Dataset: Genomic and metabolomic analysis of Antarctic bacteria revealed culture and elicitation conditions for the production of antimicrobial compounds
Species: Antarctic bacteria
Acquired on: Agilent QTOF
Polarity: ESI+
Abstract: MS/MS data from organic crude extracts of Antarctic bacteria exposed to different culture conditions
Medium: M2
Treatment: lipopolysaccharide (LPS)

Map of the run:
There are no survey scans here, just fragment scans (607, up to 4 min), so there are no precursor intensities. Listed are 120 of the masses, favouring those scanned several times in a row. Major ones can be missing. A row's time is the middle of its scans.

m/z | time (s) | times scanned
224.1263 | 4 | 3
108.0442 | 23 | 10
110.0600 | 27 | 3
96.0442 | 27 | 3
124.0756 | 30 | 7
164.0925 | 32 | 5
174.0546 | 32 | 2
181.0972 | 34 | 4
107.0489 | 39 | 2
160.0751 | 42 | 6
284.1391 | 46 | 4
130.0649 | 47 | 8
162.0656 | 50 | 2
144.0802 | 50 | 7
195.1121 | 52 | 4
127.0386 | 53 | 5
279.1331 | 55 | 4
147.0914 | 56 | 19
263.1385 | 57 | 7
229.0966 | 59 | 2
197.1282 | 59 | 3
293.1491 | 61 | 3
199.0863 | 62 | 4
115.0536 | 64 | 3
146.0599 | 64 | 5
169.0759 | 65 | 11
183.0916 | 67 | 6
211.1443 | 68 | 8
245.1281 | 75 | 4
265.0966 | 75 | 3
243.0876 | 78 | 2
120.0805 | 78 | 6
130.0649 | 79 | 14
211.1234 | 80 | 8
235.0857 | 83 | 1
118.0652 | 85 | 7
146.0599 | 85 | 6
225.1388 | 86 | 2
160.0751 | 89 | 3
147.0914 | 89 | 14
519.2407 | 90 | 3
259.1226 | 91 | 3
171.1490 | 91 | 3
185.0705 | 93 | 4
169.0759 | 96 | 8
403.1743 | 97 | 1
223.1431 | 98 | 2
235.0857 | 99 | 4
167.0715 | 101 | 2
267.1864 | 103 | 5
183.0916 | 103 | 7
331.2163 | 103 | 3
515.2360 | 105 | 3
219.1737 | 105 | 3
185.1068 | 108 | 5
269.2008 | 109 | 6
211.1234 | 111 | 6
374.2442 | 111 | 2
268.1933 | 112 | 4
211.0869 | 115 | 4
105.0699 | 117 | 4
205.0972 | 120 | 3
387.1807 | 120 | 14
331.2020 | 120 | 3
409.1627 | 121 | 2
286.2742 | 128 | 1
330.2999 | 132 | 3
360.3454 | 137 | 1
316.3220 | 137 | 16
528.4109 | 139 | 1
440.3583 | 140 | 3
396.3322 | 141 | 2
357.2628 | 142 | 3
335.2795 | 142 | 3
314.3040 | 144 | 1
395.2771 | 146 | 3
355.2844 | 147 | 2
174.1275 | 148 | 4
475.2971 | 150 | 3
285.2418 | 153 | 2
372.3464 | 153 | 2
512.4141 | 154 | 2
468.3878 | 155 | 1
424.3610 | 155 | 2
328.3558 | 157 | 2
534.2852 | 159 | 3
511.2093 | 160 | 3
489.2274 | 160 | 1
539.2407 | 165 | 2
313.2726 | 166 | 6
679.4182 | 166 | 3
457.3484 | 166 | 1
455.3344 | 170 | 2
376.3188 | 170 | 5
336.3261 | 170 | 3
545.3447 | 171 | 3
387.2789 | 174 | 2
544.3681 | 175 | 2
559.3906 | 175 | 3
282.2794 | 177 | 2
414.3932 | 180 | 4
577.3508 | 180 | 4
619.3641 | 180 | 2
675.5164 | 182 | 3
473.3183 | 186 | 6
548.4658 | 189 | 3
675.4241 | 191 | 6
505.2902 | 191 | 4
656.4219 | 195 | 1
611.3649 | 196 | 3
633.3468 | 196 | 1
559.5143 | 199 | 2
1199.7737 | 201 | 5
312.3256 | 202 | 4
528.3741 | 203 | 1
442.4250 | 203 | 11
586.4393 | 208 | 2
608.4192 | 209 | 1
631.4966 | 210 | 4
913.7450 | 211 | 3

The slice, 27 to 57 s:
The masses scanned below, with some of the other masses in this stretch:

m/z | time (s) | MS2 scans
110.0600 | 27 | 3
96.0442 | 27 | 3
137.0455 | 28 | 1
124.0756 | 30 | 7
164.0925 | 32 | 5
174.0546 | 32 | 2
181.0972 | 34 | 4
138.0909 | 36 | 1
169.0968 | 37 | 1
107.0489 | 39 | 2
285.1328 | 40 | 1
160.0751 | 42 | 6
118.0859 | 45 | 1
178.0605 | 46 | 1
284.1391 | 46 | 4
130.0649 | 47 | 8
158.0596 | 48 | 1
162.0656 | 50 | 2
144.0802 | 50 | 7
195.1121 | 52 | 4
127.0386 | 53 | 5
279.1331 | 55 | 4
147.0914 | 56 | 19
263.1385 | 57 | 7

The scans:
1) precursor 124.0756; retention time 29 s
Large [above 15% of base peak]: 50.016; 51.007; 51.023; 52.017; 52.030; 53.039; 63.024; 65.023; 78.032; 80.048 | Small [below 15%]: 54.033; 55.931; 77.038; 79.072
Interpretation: Likely formula C7H9NO ([M+H]+, ion C7H10NO+). Estimated probability 0.95.
Assigned peaks: 80.048: C5H6N+ loss of C2H4O; 78.032: C5H4N+ loss of C2H6O; 77.038: C6H5+ loss of CH5NO; 63.024: C5H3+ loss of C2H7NO; 53.039: C4H5+ loss of C3H5NO; 52.017: C3H2N+ loss of C4H8O; 51.023: C4H3+ loss of C3H7NO

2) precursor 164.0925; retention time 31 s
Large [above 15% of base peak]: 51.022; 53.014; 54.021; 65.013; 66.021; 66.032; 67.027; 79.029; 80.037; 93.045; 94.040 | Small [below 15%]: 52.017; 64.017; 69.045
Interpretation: Likely formula C7H9N5 ([M+H]+, ion C7H10N5+). Estimated probability 0.92.
Assigned peaks: 94.040: C4H4N3+ loss of C3H6N2; 93.045: C5H5N2+ loss of C2H5N3; 79.029: C4H3N2+ loss of C3H7N3; 69.045: C3H5N2+ loss of C4H5N3; 66.032: C4H4N+ loss of C3H6N4; 65.013: C3HN2+ loss of C4H9N3; 64.017: C4H2N+; 53.014: C2HN2+; 52.017: C3H2N+; 51.022: C4H3+
Structure candidates for C7H9N5 [M+H]+, most likely first: 6-dimethylaminopurine, CN(C)c1ncnc2nc[nH]c12 0.44; 9H-Purin-6-amine, N,9-dimethyl-, CNc1ncnc2c1ncn2C 0.05; N,N-dimethylpurin-4-amine, CN(C)C12N=CN=CC1=NC=N2 0.04; something else 0.47

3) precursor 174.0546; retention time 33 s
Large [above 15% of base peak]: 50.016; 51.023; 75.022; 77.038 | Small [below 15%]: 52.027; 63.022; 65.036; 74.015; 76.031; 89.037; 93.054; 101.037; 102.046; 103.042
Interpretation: Ion formula C10H8NO2+; adduct and structure open. Estimated probability 0.98.
Assigned peaks: 101.037: C8H5+ loss of C2H3NO2; 89.037: C7H5+ loss of C3H3NO2; 77.038: C6H5+ loss of C4H3NO2; 63.022: C5H3+; 51.023: C4H3+

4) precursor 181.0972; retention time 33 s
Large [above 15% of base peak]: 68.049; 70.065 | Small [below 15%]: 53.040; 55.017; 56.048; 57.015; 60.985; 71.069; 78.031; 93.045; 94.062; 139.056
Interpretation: Ion formula C9H13N2O2+; adduct and structure open. Estimated probability 0.99.
Assigned peaks: 93.045: C5H5N2+ loss of C4H8O2; 70.065: C4H8N+; 68.049: C4H6N+; 56.048: C3H6N+; 55.017: C3H3O+

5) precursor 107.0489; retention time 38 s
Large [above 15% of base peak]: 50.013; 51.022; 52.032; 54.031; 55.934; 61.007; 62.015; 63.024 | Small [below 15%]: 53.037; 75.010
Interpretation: Ion formula C7H7O+; adduct and structure open. Estimated probability 0.99.
Assigned peaks: 63.024: C5H3+ loss of C2H4O; 51.022: C4H3+ loss of C3H4O

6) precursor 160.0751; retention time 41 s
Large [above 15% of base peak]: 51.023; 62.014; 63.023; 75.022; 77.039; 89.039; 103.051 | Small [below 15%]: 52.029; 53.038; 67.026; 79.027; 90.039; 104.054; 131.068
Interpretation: Ion formula C10H10NO+; adduct and structure open. Estimated probability 1.00.
Assigned peaks: 89.039: C7H5+ loss of C3H5NO; 77.039: C6H5+ loss of C4H5NO; 63.023: C5H3+ loss of C5H7NO; 53.038: C4H5+; 51.023: C4H3+

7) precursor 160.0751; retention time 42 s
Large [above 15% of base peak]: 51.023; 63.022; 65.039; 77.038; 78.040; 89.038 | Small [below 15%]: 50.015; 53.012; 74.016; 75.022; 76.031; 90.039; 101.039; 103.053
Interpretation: Ion formula C10H10NO+; adduct and structure open. Estimated probability 1.00.
Assigned peaks: 103.053: C8H7+ loss of C2H3NO; 101.039: C8H5+ loss of C2H5NO; 89.038: C7H5+ loss of C3H5NO; 77.038: C6H5+ loss of C4H5NO; 65.039: C5H5+ loss of C5H5NO; 63.022: C5H3+ loss of C5H7NO; 51.023: C4H3+

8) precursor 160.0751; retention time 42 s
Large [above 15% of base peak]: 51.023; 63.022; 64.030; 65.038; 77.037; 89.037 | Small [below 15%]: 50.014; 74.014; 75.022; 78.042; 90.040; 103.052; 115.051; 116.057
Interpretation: Ion formula C10H10NO+; adduct and structure open. Estimated probability 1.00.
Assigned peaks: 89.037: C7H5+ loss of C3H5NO; 77.037: C6H5+ loss of C4H5NO; 65.038: C5H5+ loss of C5H5NO; 63.022: C5H3+ loss of C5H7NO; 51.023: C4H3+

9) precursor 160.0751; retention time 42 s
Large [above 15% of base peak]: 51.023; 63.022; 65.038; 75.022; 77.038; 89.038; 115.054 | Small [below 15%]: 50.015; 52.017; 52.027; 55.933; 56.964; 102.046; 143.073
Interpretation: Likely formula C10H9NO ([M+H]+, ion C10H10NO+). Estimated probability 0.95.
Assigned peaks: 115.054: C9H7+ loss of CH3NO; 89.038: C7H5+ loss of C3H5NO; 77.038: C6H5+ loss of C4H5NO; 65.038: C5H5+ loss of C5H5NO; 63.022: C5H3+ loss of C5H7NO; 52.017: C3H2N+; 51.023: C4H3+

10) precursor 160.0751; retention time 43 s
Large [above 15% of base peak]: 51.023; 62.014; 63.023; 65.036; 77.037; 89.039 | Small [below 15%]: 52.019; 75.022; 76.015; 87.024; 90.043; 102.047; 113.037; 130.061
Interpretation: Ion formula C10H10NO+; adduct and structure open. Estimated probability 1.00.
Assigned peaks: 113.037: C9H5+ loss of CH5NO; 89.039: C7H5+ loss of C3H5NO; 77.037: C6H5+ loss of C4H5NO; 63.023: C5H3+ loss of C5H7NO; 52.019: C3H2N+; 51.023: C4H3+

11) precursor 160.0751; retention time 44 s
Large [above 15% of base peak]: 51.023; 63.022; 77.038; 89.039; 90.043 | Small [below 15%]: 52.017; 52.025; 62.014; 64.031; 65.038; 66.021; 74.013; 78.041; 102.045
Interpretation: Ion formula C10H10NO+; adduct and structure open. Estimated probability 1.00.
Assigned peaks: 89.039: C7H5+ loss of C3H5NO; 77.038: C6H5+ loss of C4H5NO; 65.038: C5H5+ loss of C5H5NO; 63.022: C5H3+ loss of C5H7NO; 52.017: C3H2N+; 51.023: C4H3+

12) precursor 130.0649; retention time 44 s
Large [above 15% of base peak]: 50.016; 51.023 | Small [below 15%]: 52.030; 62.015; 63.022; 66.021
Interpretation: Formula C9H7N, ion [M+H]+. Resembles Quinoline (c1ccc2ncccc2c1) but not peak for peak; possibly an isomer.
Assigned peaks: 63.022: C5H3+ loss of C4H5N; 51.023: C4H3+ loss of C5H5N

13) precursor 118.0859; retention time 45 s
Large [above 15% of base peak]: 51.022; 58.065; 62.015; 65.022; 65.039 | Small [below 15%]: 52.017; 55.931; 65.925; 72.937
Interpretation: Ion formula C5H12NO2+; adduct and structure open. Estimated probability 0.95.
Assigned peaks: 65.039: C5H5+ loss of 2 H2O + NH3; 58.065: C3H8N+ loss of C2H4O2; 52.017: C3H2N+; 51.022: C4H3+

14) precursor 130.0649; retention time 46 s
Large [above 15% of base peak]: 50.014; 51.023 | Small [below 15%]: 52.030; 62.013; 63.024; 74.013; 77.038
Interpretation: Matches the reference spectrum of Quinoline. Formula C9H7N, ion [M+H]+, structure c1ccc2ncccc2c1.
Assigned peaks: 77.038: C6H5+ phenyl; 63.024: C5H3+ loss of C4H5N; 51.023: C4H3+ loss of C5H5N

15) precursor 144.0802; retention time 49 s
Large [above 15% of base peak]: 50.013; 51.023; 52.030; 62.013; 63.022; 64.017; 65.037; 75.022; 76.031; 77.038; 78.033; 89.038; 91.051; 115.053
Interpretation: Tentative: 2-Methylquinoline (C10H9N, [M+H]+), n1c(C)ccc2ccccc12, or a close isomer.
Assigned peaks: 115.053: C9H7+ loss of CH3N; 89.038: C7H5+ loss of C3H5N; 77.038: C6H5+ loss of C4H5N; 63.022: C5H3+ loss of C5H7N; 51.023: C4H3+ loss of C6H7N

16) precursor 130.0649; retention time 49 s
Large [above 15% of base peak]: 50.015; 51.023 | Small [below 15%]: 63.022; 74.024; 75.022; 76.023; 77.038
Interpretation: Level 2: Quinoline | C9H7N | [M+H]+ | c1ccc2ncccc2c1.
Assigned peaks: 77.038: C6H5+ phenyl; 63.022: C5H3+ loss of C4H5N; 51.023: C4H3+ loss of C5H5N

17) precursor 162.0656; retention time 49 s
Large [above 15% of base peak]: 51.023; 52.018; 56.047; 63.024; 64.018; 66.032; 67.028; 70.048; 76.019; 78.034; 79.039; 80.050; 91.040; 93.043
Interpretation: Likely formula C8H7N3O ([M+H]+, ion C8H8N3O+). Estimated probability 0.81.
Assigned peaks: 93.043: C5H5N2+ loss of C3H3NO; 80.050: C5H6N+ loss of C3H2N2O; 78.034: C5H4N+ loss of C3H4N2O; 67.028: C3H3N2+ loss of C5H5NO; 66.032: C4H4N+ loss of C4H4N2O; 64.018: C4H2N+ loss of C4H6N2O; 63.024: C5H3+ loss of C3H5N3O; 52.018: C3H2N+; 51.023: C4H3+

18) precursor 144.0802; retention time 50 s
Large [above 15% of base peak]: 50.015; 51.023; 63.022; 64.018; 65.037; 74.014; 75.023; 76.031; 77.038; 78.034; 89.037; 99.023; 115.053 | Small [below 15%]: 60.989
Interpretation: [M+H]+ of C10H9N. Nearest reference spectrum 2-Methylquinoline, Cc1ccc2ccccc2n1; the fit is partial, so an isomer is as likely.
Assigned peaks: 115.053: C9H7+ loss of CH3N; 89.037: C7H5+ loss of C3H5N; 77.038: C6H5+ loss of C4H5N; 65.037: C5H5+ loss of C5H5N; 63.022: C5H3+ loss of C5H7N; 51.023: C4H3+ loss of C6H7N

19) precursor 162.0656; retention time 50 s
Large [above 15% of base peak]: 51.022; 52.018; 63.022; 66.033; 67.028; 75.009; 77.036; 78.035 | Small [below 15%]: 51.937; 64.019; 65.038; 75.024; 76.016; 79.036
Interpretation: Ion formula probably C8H8N3O+. Estimated probability 0.78.
Assigned peaks: 78.035: C5H4N+ loss of C3H4N2O; 67.028: C3H3N2+ loss of C5H5NO; 66.033: C4H4N+ loss of C4H4N2O; 65.038: C5H5+ loss of C3H3N3O; 64.019: C4H2N+ loss of C4H6N2O; 63.022: C5H3+ loss of C3H5N3O; 52.018: C3H2N+; 51.022: C4H3+

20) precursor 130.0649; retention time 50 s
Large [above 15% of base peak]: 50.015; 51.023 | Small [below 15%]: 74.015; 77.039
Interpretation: [M+H]+ of Quinoline (C9H7N); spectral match. c1ccc2ncccc2c1.
Assigned peaks: 77.039: C6H5+ phenyl; 51.023: C4H3+ loss of C5H5N

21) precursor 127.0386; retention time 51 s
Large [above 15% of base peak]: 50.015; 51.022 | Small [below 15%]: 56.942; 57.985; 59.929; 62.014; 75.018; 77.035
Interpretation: Ion formula C6H7O3+; adduct and structure open. Estimated probability 1.00.
Assigned peaks: 51.022: C4H3+ loss of C2H4O3

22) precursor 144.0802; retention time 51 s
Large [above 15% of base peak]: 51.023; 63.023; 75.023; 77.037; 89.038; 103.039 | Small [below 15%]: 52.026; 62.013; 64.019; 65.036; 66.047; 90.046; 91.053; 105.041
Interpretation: Ion formula C10H10N+; adduct and structure open. Estimated probability 1.00.
Assigned peaks: 91.053: C7H7+ loss of C3H3N; 89.038: C7H5+ loss of C3H5N; 77.037: C6H5+ loss of C4H5N; 64.019: C4H2N+ loss of C6H8; 63.023: C5H3+ loss of C5H7N; 51.023: C4H3+ loss of C6H7N

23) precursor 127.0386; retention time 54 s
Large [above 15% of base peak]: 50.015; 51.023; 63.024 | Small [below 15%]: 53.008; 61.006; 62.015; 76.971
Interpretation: Ion formula C6H7O3+; adduct and structure open. Estimated probability 1.00.
Assigned peaks: 63.024: C5H3+ loss of CH2O2 + H2O; 51.023: C4H3+ loss of C2H4O3

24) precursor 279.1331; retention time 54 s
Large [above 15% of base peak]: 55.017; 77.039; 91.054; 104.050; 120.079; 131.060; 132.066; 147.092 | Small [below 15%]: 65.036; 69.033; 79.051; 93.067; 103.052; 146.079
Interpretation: Likely alpha-ribazole, Cc1cc2ncn(C3OC(CO)C(O)C3O)c2cc1C (C14H18N2O4, [M+H]+). Estimated probability 0.76. Class: Nucleoside and nucleotide analogues.
Assigned peaks: 147.092: C9H11N2+ (*n1cnc2cc(C)c(C)cc21); 132.066: C5H10NO3+; 131.060: C8H7N2+; 120.079: C8H10N+; 104.050: C7H6N+; 103.052: C8H7+; 91.054: C7H7+; 77.039: C6H5+ phenyl; 69.033: C4H5O+; 55.017: C3H3O+
Structure candidates for C14H18N2O4 [M+H]+, most likely first: alpha-ribazole, Cc1cc2ncn(C3OC(CO)C(O)C3O)c2cc1C 0.76; 2-(5,6-dimethylbenzimidazol-1-yl)oxane-3,4,5-triol, Cc1cc2ncn(C3OCC(O)C(O)C3O)c2cc1C 0.04; something else 0.20

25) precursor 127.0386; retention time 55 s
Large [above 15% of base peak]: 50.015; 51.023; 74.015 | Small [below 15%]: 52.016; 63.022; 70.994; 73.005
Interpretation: Ion formula C6H7O3+; adduct and structure open. Estimated probability 1.00.
Assigned peaks: 63.022: C5H3+ loss of CH2O2 + H2O; 51.023: C4H3+ loss of C2H4O3

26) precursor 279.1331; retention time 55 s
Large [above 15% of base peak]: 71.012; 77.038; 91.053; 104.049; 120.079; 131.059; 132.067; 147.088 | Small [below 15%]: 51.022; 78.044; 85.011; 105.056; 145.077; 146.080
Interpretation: Likely alpha-ribazole, Cc1cc2ncn(C3OC(CO)C(O)C3O)c2cc1C (C14H18N2O4, [M+H]+). Estimated probability 0.76.
Assigned peaks: 146.080: C6H12NO3+; 145.077: C9H9N2+ (*n1cnc2cc(C)c(C)cc21); 131.059: C8H7N2+; 120.079: C8H10N+; 105.056: C4H9O3+; 104.049: C7H6N+; 91.053: C7H7+; 77.038: C6H5+ phenyl; 71.012: C3H3O2+; 51.022: C4H3+
Structure candidates for C14H18N2O4 [M+H]+, most likely first: alpha-ribazole, Cc1cc2ncn(C3OC(CO)C(O)C3O)c2cc1C 0.76; 2-(5,6-dimethylbenzimidazol-1-yl)oxane-3,4,5-triol, Cc1cc2ncn(C3OCC(O)C(O)C3O)c2cc1C 0.04; something else 0.20

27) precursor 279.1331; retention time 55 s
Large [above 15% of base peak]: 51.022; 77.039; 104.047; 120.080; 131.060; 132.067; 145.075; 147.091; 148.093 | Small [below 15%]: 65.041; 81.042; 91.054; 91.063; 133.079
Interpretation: Likely alpha-ribazole, Cc1cc2ncn(C3OC(CO)C(O)C3O)c2cc1C (C14H18N2O4, [M+H]+). Estimated probability 0.75.
Assigned peaks: 147.091: C9H11N2+ (*n1cnc2cc(C)c(C)cc21); 145.075: C9H9N2+ (*n1cnc2cc(C)c(C)cc21); 131.060: C8H7N2+; 120.080: C8H10N+; 91.054: C7H7+; 77.039: C6H5+ phenyl; 51.022: C4H3+
Structure candidates for C14H18N2O4 [M+H]+, most likely first: alpha-ribazole, Cc1cc2ncn(C3OC(CO)C(O)C3O)c2cc1C 0.75; 2-(5,6-dimethylbenzimidazol-1-yl)oxane-3,4,5-triol, Cc1cc2ncn(C3OCC(O)C(O)C3O)c2cc1C 0.04; something else 0.21

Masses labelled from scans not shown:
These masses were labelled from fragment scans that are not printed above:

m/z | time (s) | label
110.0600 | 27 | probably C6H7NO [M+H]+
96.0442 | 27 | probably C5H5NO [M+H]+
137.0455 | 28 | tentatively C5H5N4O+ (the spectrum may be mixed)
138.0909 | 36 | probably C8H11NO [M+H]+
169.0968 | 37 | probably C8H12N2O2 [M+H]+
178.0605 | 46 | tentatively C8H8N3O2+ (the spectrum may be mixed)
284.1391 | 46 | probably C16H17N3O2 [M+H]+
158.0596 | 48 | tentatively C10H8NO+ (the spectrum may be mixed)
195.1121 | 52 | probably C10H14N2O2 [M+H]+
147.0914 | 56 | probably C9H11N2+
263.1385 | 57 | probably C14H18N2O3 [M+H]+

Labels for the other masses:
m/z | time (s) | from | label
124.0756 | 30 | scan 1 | probably C7H9NO [M+H]+
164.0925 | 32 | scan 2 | probably C7H9N5 [M+H]+
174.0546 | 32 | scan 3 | C10H8NO2+
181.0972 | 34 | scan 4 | C9H13N2O2+
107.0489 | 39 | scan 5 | C7H7O+
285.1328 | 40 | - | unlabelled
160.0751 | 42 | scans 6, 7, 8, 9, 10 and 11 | probably C10H9NO [M+H]+
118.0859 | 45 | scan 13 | C5H12NO2+
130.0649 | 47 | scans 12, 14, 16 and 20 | putatively Quinoline, C9H7N [M+H]+
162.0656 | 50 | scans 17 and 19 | probably C8H7N3O [M+H]+
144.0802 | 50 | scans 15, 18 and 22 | tentatively 2-Methylquinoline or an isomer, C10H9N [M+H]+
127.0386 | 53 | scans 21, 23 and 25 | C6H7O3+
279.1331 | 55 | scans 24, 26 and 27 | likely alpha-ribazole, C14H18N2O4 [M+H]+